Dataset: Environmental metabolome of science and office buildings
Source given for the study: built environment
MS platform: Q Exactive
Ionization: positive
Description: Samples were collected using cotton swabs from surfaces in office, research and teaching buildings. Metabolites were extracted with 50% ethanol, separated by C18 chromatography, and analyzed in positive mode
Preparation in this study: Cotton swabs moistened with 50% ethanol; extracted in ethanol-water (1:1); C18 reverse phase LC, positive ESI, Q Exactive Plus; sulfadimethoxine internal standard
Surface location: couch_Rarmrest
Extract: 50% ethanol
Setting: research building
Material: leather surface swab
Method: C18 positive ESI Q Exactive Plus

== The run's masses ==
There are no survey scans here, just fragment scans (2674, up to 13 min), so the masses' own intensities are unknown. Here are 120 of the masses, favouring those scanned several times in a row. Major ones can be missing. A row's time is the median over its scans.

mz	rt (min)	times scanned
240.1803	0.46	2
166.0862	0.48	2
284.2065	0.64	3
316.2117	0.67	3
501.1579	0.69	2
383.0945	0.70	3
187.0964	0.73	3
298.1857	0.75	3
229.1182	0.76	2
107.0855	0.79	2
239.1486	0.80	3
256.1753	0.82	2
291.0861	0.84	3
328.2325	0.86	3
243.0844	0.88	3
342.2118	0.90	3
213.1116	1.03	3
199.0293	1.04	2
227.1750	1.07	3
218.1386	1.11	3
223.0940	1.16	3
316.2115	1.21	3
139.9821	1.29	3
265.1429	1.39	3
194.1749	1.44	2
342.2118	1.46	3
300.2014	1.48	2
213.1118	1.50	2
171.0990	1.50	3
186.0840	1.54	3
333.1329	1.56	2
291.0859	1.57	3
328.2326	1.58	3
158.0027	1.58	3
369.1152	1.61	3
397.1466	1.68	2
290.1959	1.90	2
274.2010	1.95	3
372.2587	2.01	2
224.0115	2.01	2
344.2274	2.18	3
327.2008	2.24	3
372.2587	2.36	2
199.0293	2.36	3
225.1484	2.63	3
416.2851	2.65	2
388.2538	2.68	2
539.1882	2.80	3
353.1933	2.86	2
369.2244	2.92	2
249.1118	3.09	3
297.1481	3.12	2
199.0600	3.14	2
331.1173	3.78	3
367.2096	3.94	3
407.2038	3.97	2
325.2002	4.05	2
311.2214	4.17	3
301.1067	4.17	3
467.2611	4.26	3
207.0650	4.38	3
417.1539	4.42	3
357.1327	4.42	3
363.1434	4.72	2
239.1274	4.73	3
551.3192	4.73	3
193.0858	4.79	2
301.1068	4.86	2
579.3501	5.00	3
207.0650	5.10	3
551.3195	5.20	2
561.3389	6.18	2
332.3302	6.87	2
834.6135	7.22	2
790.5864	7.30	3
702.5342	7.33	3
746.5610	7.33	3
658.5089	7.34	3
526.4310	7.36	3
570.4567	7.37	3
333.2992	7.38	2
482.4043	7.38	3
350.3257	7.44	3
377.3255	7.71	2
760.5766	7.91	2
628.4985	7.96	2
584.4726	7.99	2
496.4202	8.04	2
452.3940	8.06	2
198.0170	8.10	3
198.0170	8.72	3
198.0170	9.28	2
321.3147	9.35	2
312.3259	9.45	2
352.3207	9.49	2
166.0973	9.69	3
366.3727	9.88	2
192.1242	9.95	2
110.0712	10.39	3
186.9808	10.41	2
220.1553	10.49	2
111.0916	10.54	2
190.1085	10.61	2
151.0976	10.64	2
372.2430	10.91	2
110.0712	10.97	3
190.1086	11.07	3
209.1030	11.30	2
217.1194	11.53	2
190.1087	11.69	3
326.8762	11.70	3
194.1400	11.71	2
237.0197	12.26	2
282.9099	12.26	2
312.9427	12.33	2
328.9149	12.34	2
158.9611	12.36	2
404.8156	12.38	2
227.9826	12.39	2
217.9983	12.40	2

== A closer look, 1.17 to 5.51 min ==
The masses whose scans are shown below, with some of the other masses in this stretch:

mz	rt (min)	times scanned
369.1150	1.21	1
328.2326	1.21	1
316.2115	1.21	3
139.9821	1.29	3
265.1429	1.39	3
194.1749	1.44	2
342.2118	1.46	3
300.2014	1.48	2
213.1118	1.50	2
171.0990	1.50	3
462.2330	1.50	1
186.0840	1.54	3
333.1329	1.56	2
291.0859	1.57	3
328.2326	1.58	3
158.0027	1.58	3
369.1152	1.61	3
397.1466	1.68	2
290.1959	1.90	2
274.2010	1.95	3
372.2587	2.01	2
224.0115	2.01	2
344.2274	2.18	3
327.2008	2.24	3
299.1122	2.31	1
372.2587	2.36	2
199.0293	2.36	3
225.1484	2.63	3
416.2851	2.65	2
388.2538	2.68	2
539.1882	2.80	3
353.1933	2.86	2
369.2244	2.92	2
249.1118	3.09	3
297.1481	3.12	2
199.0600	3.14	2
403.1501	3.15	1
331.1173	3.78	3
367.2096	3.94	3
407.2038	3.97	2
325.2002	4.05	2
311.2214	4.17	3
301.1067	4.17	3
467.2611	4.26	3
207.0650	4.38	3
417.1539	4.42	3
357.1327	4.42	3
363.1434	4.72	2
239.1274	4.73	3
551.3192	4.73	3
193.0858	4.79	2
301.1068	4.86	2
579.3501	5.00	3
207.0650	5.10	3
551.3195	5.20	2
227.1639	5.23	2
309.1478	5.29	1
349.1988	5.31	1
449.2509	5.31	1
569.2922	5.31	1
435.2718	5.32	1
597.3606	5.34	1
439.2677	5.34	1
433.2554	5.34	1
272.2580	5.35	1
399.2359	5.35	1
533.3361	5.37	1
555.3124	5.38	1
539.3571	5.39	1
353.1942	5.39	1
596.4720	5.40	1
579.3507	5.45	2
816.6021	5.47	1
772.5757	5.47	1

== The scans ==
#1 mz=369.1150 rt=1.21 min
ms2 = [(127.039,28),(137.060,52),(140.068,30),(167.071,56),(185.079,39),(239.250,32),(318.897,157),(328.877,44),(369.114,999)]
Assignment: Best ion formula, uncertain: C15H22NaO9+. A better scan would help confirm this.

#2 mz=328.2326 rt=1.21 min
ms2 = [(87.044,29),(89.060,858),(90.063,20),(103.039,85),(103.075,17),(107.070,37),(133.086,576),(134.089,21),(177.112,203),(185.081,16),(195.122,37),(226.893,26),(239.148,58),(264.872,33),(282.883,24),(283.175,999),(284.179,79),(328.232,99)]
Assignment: Tentatively CCOCCOCCOCCOCCOCCOCCO (C14H30O7, [M+NH4]+). Confidence 0.62. Class: Organooxygen compounds.
Peak formulas, by exact mass:
328.232: C14H34NO7+ precursor
283.175: C12H27O7+ loss of C2H7N
239.148: C10H23O6+ loss of C4H11NO
177.112: C8H17O4+
133.086: C6H13O3+
103.039: C4H7O3+
89.060: C4H9O2+
Structure candidates for C14H30O7 [M+NH4]+, most likely first:
CCOCCOCCOCCOCCOCCOCCO 62%
something else 38%

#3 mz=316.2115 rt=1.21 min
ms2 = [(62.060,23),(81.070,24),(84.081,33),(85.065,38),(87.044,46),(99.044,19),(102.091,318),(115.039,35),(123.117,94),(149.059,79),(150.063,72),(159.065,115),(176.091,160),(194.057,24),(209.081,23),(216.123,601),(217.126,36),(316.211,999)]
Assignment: Tentatively COC(=O)CCC(=O)OCCN1C(C)(C)CC(O)CC1(C)C (C16H29NO5, [M+H]+). Confidence 0.62.
Peak formulas, by exact mass:
316.211: C16H30NO5+ precursor
216.123: C10H18NO4+
176.091: C7H14NO4+
159.065: C7H11O4+
149.059: C9H9O2+
123.117: C9H15+
115.039: C5H7O3+
102.091: C5H12NO+
87.044: C4H7O2+
85.065: C5H9O+
84.081: C5H10N+
Structure candidates for C16H29NO5 [M+H]+, most likely first:
COC(=O)CCC(=O)OCCN1C(C)(C)CC(O)CC1(C)C 62%
C=C(CC(=O)OC)OOCCN1C(C)(C)CC(O)CC1(C)C 6%
COC(=O)CCC(=O)OCCN1C(C)(C)CCC(O)C1(C)C 3%
something else 29%

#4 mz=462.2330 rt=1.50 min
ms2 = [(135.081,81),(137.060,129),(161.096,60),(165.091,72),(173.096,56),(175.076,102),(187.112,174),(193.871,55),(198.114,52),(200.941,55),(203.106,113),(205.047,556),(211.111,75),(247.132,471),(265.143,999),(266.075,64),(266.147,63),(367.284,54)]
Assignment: Likely formula C21H32O10 ([M+NH4]+, ion C21H36NO10+). Confidence 0.89. Class: Prenol lipids. A better scan would help confirm this.
Peak formulas, by exact mass:
265.143: C15H21O4+
247.132: C15H19O3+
211.111: C15H15O+
203.106: C13H15O2+
187.112: C13H15O+
175.076: C11H11O2+
173.096: C12H13O+
165.091: C10H13O2+
161.096: C11H13O+
137.060: C8H9O2+
135.081: C9H11O+
Structure candidates for C21H32O10 [M+NH4]+, most likely first:
dihydrophaseic acid 4-O-glucoside, CC(C=CC1(O)C2(C)COC1(C)CC(OC1OC(CO)C(O)C(O)C1O)C2)=CC(=O)O 36%
CC1C2(OC3OC(CO)C(O)C(O)C3O)CC34CC(=O)OC3(CC(O)C4C)C1(C)CO2 9%
something else 55%

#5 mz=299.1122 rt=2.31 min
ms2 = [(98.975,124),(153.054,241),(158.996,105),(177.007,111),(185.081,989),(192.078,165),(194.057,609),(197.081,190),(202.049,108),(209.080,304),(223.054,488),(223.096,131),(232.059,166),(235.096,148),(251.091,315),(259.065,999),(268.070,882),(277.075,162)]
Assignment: Composition C14H19O7+; not identified further. A better scan would help confirm this.

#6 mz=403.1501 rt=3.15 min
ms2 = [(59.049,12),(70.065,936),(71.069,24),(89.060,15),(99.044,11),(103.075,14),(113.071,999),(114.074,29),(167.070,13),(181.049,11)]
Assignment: Low-mass fragments fit 113.071 C5H9N2O+, 70.065 C4H8N+. Formula candidates: C20H23N2O7+, score 0.41. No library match.

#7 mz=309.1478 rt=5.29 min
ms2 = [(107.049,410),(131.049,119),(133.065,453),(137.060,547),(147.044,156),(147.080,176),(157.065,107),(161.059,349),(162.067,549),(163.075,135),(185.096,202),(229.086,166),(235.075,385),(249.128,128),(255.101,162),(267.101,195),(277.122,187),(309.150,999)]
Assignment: Losses from the precursor: CH4O to 277.122, C3H6 to 267.101. Formula candidates: C20H21O3+, score 0.89; C12H25N2O5S+, score 0.09. If C20H21O3+: fragment formulas: 277.122 C19H17O2+, 267.101 C17H15O3+, 255.101 C16H15O3+, 249.128 C18H17O+, 235.075 C16H11O2+, 229.086 C14H13O3+, 185.096 C13H13O+, 163.075 C10H11O2+, 161.059 C10H9O2+, 157.065 C11H9O+, 147.080 C10H11O+, 147.044 C9H7O2+, 137.060 C8H9O2+, 133.065 C9H9O+, 131.049 C9H7O+, 107.049 C7H7O+. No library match.

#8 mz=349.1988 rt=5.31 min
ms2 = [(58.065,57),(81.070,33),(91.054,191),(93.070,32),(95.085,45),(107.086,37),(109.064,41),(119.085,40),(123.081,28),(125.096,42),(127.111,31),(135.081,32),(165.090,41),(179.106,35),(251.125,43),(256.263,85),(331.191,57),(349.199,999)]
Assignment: Likely formula C18H30O5 ([M+Na]+, ion C18H30NaO5+). A better scan would help confirm this. Confidence 0.74.
Peak formulas, by exact mass:
349.199: C18H30NaO5+ precursor
251.125: C12H20NaO4+ loss of C6H10O
179.106: C11H15O2+
135.081: C9H11O+
127.111: C8H15O+
125.096: C8H13O+
123.081: C8H11O+
119.085: C9H11+
109.064: C7H9O+
107.086: C8H11+
95.085: C7H11+
93.070: C7H9+
91.054: C7H7+
81.070: C6H9+

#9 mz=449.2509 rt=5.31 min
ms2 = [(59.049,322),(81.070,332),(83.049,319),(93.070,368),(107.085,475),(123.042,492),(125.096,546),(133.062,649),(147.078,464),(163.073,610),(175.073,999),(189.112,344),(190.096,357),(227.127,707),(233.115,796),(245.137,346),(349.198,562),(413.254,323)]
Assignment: Low-mass fragments fit 125.096 C8H13O+, 107.085 C8H11+, 93.070 C7H9+, 83.049 C5H7O+, 81.070 C6H9+, 59.049 C3H7O+. Formula candidates: C23H38NaO7+, score 0.22. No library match.

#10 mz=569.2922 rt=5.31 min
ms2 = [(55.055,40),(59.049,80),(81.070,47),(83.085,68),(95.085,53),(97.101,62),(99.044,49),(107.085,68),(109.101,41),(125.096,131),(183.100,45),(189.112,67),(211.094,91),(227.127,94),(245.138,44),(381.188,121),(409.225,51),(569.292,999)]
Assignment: Likely formula C27H46O11 ([M+Na]+, ion C27H46NaO11+). A better scan would help confirm this. Confidence 0.74.
Peak formulas, by exact mass:
569.292: C27H46NaO11+ precursor
381.188: C18H30NaO7+
245.138: C12H21O5+
227.127: C12H19O4+
211.094: C9H16NaO4+
189.112: C9H17O4+
125.096: C8H13O+
109.101: C8H13+
107.085: C8H11+
99.044: C5H7O2+
97.101: C7H13+
95.085: C7H11+
83.085: C6H11+
81.070: C6H9+
59.049: C3H7O+
55.055: C4H7+

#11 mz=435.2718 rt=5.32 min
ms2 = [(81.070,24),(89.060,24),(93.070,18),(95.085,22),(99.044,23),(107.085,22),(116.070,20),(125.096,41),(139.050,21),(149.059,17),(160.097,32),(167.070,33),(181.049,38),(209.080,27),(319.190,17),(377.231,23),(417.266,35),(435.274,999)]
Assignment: Best ion formula, uncertain: C25H39O6+. A better scan would help confirm this. Confidence 0.87.
Peak formulas, by exact mass:
435.274: C25H39O6+ precursor
377.231: C22H33O5+ loss of C3H6O
319.190: C19H27O4+
209.080: C11H13O4+
181.049: C9H9O4+
167.070: C9H11O3+
149.059: C9H9O2+
125.096: C8H13O+
107.085: C8H11+
99.044: C5H7O2+
95.085: C7H11+
93.070: C7H9+
81.070: C6H9+

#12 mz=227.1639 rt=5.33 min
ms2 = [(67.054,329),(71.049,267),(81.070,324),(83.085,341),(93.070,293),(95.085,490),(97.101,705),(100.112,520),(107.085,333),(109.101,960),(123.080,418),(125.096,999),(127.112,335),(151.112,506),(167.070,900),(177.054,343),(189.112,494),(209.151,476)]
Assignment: Likely formula C13H22O3 ([M+H]+, ion C13H23O3+). Confidence 0.80.
Peak formulas, by exact mass:
151.112: C10H15O+ loss of C3H8O2
127.112: C8H15O+
125.096: C8H13O+
123.080: C8H11O+
109.101: C8H13+
107.085: C8H11+
97.101: C7H13+
95.085: C7H11+
93.070: C7H9+
83.085: C6H11+
81.070: C6H9+
71.049: C4H7O+
67.054: C5H7+

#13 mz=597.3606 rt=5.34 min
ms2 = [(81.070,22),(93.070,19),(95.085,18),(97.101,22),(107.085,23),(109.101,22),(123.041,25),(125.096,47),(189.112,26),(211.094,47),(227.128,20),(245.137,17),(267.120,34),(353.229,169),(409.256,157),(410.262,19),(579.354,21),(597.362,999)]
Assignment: Likely formula C30H54O10 ([M+Na]+, ion C30H54NaO10+). Confidence 0.83.
Peak formulas, by exact mass:
597.362: C30H54NaO10+ precursor
409.256: C21H38NaO6+
353.229: C18H34NaO5+
267.120: C12H20NaO5+
227.128: C12H19O4+
211.094: C9H16NaO4+
189.112: C9H17O4+
125.096: C8H13O+
123.041: C5H8NaO2+
109.101: C8H13+
107.085: C8H11+
97.101: C7H13+
95.085: C7H11+
93.070: C7H9+
81.070: C6H9+

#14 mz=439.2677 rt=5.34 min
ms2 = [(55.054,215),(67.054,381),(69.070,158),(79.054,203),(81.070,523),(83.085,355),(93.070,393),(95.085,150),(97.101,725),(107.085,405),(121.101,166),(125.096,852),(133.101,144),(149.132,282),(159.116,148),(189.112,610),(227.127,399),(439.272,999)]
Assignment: Formula candidates: C24H39O7+, score 0.54. If C24H39O7+: fragment formulas: 227.127 C12H19O4+, 189.112 C9H17O4+, 159.116 C12H15+, 149.132 C11H17+, 133.101 C10H13+, 125.096 C8H13O+, 121.101 C9H13+, 107.085 C8H11+, 97.101 C7H13+, 95.085 C7H11+, 93.070 C7H9+, 83.085 C6H11+, 81.070 C6H9+, 79.054 C6H7+, 69.070 C5H9+, 67.054 C5H7+, 55.054 C4H7+. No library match.

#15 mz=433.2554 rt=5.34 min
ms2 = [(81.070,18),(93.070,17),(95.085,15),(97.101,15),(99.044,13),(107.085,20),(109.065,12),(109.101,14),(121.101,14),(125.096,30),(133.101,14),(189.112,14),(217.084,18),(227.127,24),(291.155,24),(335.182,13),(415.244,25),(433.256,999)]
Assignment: Likely formula C23H38O6 ([M+Na]+, ion C23H38NaO6+). Confidence 0.86.
Peak formulas, by exact mass:
433.256: C23H38NaO6+ precursor
415.244: C23H36NaO5+ loss of H2O
335.182: C17H28NaO5+ loss of C6H10O
291.155: C15H24NaO4+
227.127: C12H19O4+
217.084: C11H14NaO3+
189.112: C9H17O4+
133.101: C10H13+
125.096: C8H13O+
121.101: C9H13+
109.101: C8H13+
109.065: C7H9O+
107.085: C8H11+
99.044: C5H7O2+
97.101: C7H13+
95.085: C7H11+
93.070: C7H9+
81.070: C6H9+

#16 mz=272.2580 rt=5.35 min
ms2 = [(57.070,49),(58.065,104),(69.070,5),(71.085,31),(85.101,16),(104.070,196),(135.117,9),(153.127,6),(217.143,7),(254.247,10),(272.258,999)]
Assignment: Likely 2-(Dodecyldimethylammonio)acetate, CCCCCCCCCCCC[N+](C)(C)CC(=O)[O-] or a close isomer (C16H33NO2, [M+H]+). Confidence 0.82. Class: Carboxylic acids and derivatives.
Peak formulas, by exact mass:
272.258: C16H34NO2+ precursor
254.247: C16H32NO+ loss of H2O
135.117: C10H15+
104.070: C4H10NO2+
85.101: C6H13+
71.085: C5H11+
58.065: C3H8N+
57.070: C4H9+

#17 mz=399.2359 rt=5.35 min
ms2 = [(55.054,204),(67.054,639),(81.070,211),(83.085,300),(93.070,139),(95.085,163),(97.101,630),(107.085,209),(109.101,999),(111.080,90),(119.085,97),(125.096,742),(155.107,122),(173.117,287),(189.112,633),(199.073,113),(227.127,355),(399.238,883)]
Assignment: Likely formula C21H34O7 ([M+H]+, ion C21H35O7+). A better scan would help confirm this. Confidence 0.71.
Peak formulas, by exact mass:
399.238: C21H35O7+ precursor
227.127: C12H19O4+
189.112: C9H17O4+
173.117: C9H17O3+
155.107: C9H15O2+
125.096: C8H13O+
119.085: C9H11+
111.080: C7H11O+
109.101: C8H13+
107.085: C8H11+
97.101: C7H13+
95.085: C7H11+
93.070: C7H9+
83.085: C6H11+
81.070: C6H9+
67.054: C5H7+
55.054: C4H7+

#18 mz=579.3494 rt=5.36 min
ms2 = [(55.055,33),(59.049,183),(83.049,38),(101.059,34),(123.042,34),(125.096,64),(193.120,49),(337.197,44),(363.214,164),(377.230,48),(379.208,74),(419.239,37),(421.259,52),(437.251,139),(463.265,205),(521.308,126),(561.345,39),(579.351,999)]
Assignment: Best ion formula, uncertain: C30H52NaO9+. This ion alone may not settle the call. Confidence 0.82.
Peak formulas, by exact mass:
579.351: C30H52NaO9+ precursor
521.308: C27H46NaO8+ loss of C3H6O
463.265: C24H40NaO7+
437.251: C22H38NaO7+
421.259: C24H37O6+
419.239: C22H36NaO6+
379.208: C19H32NaO6+
377.230: C20H34NaO5+
363.214: C19H32NaO5+
337.197: C17H30NaO5+
193.120: C10H18NaO2+
125.096: C8H13O+
123.042: C5H8NaO2+
101.059: C5H9O2+
83.049: C5H7O+
59.049: C3H7O+
55.055: C4H7+

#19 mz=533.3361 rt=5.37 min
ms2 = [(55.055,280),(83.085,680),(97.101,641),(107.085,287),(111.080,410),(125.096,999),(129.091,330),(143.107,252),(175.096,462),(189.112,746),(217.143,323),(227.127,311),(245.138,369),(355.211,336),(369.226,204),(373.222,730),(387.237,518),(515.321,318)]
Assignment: Low-mass fragments fit 143.107 C8H15O2+, 129.091 C7H13O2+, 125.096 C8H13O+, 111.080 C7H11O+, 107.085 C8H11+, 97.101 C7H13+, 83.085 C6H11+, 55.055 C4H7+. Formula candidates: C26H50N2O7P+, score 0.19. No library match.

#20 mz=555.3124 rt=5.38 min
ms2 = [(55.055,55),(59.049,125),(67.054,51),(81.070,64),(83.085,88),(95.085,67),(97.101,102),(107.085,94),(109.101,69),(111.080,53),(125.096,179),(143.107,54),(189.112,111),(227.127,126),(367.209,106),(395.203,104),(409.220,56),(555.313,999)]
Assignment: Best ion formula, uncertain: C27H48NaO10+.
Peak formulas, by exact mass:
555.313: C27H48NaO10+ precursor
409.220: C20H34NaO7+
395.203: C19H32NaO7+
367.209: C18H32NaO6+
227.127: C12H19O4+
189.112: C9H17O4+
143.107: C8H15O2+
125.096: C8H13O+
111.080: C7H11O+
109.101: C8H13+
107.085: C8H11+
97.101: C7H13+
95.085: C7H11+
83.085: C6H11+
81.070: C6H9+
67.054: C5H7+
59.049: C3H7O+
55.055: C4H7+

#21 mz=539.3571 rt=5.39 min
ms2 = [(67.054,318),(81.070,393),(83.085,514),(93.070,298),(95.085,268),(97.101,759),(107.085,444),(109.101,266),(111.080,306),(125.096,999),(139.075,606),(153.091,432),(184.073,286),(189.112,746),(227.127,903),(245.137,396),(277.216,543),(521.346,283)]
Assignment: Best ion formula, uncertain: C30H51O8+. A better scan would help confirm this. Confidence 0.85.
Peak formulas, by exact mass:
521.346: C30H49O7+ loss of H2O
277.216: C18H29O2+
245.137: C12H21O5+
227.127: C12H19O4+
189.112: C9H17O4+
153.091: C9H13O2+
139.075: C8H11O2+
125.096: C8H13O+
111.080: C7H11O+
109.101: C8H13+
107.085: C8H11+
97.101: C7H13+
95.085: C7H11+
93.070: C7H9+
83.085: C6H11+
81.070: C6H9+
67.054: C5H7+

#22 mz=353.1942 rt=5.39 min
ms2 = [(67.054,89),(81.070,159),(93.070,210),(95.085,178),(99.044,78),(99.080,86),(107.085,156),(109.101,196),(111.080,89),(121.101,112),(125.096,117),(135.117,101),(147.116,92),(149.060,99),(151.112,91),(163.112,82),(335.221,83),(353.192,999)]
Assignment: Best ion formula, uncertain: C17H30NaO6+. This ion alone may not settle the call. Confidence 0.67.
Peak formulas, by exact mass:
353.192: C17H30NaO6+ precursor
163.112: C11H15O+
151.112: C10H15O+
149.060: C9H9O2+
147.116: C11H15+
135.117: C10H15+
125.096: C8H13O+
121.101: C9H13+
111.080: C7H11O+
109.101: C8H13+
107.085: C8H11+
99.080: C6H11O+
99.044: C5H7O2+
95.085: C7H11+
93.070: C7H9+
81.070: C6H9+
67.054: C5H7+

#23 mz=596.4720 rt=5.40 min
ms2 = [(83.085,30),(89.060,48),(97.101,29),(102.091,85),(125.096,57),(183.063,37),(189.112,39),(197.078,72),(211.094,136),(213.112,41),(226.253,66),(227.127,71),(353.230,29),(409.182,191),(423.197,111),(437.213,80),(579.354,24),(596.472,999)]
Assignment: Low-mass fragments fit 125.096 C8H13O+, 102.091 C5H12NO+, 97.101 C7H13+, 89.060 C4H9O2+, 83.085 C6H11+. Formula: undetermined. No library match.

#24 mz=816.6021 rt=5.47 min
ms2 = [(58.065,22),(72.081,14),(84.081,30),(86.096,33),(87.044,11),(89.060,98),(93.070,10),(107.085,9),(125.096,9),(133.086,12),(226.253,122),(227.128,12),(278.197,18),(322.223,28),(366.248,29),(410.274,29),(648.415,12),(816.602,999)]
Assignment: Best ion formula, uncertain: C41H86NO14+. This spectrum alone may not be enough to confirm it. Confidence 0.55.
Peak formulas, by exact mass:
816.602: C41H86NO14+ precursor
648.415: C29H62NO14+
410.274: C19H40NO8+
366.248: C17H36NO7+
322.223: C15H32NO6+
278.197: C13H28NO5+
227.128: C12H19O4+
226.253: C15H32N+
133.086: C6H13O3+
125.096: C8H13O+
107.085: C8H11+
93.070: C7H9+
89.060: C4H9O2+
87.044: C4H7O2+

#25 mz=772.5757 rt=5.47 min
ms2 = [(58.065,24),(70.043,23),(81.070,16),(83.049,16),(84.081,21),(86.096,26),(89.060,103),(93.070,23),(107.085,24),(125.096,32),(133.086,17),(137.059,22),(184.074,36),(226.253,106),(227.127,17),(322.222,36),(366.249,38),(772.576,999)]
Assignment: Low-mass fragments fit 133.086 C6H13O3+, 125.096 C8H13O+, 107.085 C8H11+, 93.070 C7H9+, 89.060 C4H9O2+, 86.096 C5H12N+, 84.081 C5H10N+, 83.049 C5H7O+, 81.070 C6H9+, 58.065 C3H8N+. Formula: undetermined. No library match.

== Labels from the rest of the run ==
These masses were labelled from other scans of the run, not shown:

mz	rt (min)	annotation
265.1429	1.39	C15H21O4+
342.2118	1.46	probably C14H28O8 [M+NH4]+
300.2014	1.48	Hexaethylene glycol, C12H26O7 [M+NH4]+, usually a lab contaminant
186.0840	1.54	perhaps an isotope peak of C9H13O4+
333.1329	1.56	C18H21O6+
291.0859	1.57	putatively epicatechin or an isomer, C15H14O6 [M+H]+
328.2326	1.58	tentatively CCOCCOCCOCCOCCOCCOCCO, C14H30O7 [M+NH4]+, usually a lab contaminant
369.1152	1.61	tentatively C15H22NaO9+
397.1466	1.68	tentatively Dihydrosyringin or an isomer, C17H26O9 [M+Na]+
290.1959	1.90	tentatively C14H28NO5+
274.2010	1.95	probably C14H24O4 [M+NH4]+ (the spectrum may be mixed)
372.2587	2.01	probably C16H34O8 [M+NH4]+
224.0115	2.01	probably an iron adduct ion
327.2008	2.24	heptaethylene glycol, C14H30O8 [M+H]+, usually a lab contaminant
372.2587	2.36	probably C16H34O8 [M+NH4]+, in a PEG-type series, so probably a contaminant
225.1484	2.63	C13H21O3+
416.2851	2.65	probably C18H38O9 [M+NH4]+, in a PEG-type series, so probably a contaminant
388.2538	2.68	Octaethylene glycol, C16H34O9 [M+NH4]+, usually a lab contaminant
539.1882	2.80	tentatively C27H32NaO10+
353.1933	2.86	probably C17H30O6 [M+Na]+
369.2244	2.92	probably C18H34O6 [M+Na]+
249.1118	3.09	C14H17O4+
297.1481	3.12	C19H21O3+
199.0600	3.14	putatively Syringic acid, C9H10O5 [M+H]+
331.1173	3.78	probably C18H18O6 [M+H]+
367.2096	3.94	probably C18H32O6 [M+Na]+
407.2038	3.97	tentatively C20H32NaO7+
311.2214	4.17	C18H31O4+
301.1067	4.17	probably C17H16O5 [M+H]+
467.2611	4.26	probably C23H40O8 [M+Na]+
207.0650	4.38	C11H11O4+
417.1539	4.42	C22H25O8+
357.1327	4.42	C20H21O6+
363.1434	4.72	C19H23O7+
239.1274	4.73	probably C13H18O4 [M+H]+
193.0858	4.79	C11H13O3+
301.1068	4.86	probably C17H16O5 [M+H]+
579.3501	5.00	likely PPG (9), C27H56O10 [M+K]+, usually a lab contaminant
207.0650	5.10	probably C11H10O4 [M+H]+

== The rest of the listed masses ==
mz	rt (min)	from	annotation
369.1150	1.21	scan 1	tentatively C15H22NaO9+
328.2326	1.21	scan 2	tentatively CCOCCOCCOCCOCCOCCOCCO, C14H30O7 [M+NH4]+, usually a lab contaminant
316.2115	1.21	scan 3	tentatively COC(=O)CCC(=O)OCCN1C(C)(C)CC(O)CC1(C)C, C16H29NO5 [M+H]+, usually a lab contaminant
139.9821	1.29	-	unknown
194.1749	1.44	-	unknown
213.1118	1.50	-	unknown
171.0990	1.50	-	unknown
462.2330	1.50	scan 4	probably C21H32O10 [M+NH4]+
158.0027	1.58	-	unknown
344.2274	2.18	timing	probably [M+NH4]+ of the molecule that gives 327.2008 (heptaethylene glycol), usually a lab contaminant
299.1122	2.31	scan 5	probably C14H19O7+
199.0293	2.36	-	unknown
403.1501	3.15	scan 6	unknown
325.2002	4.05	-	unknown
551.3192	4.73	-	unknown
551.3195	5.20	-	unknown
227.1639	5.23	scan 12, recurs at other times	probably C13H22O3 [M+H]+ (perhaps background, or a peak's tail)
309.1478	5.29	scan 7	unknown
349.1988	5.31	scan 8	probably C18H30O5 [M+Na]+
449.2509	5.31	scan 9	unknown
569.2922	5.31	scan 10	probably C27H46O11 [M+Na]+
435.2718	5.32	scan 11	tentatively C25H39O6+
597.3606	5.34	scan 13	probably C30H54O10 [M+Na]+
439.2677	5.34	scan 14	unknown
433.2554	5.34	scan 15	probably C23H38O6 [M+Na]+
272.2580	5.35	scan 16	likely 2-(Dodecyldimethylammonio)acetate or an isomer, C16H33NO2 [M+H]+, usually a lab contaminant
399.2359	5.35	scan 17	probably C21H34O7 [M+H]+
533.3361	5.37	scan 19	unknown
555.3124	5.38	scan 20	tentatively C27H48NaO10+
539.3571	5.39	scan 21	tentatively C30H51O8+
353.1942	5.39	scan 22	tentatively C17H30NaO6+
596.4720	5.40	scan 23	unknown
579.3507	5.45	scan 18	tentatively C30H52NaO9+
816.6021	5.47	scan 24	tentatively C41H86NO14+
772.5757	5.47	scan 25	unknown

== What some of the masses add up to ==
- At 2.24 min, 2 masses probably come from one molecule, heptaethylene glycol (C14H30O8), usually a lab contaminant: 327.2008 [M+H]+ and 344.2274 [M+NH4]+.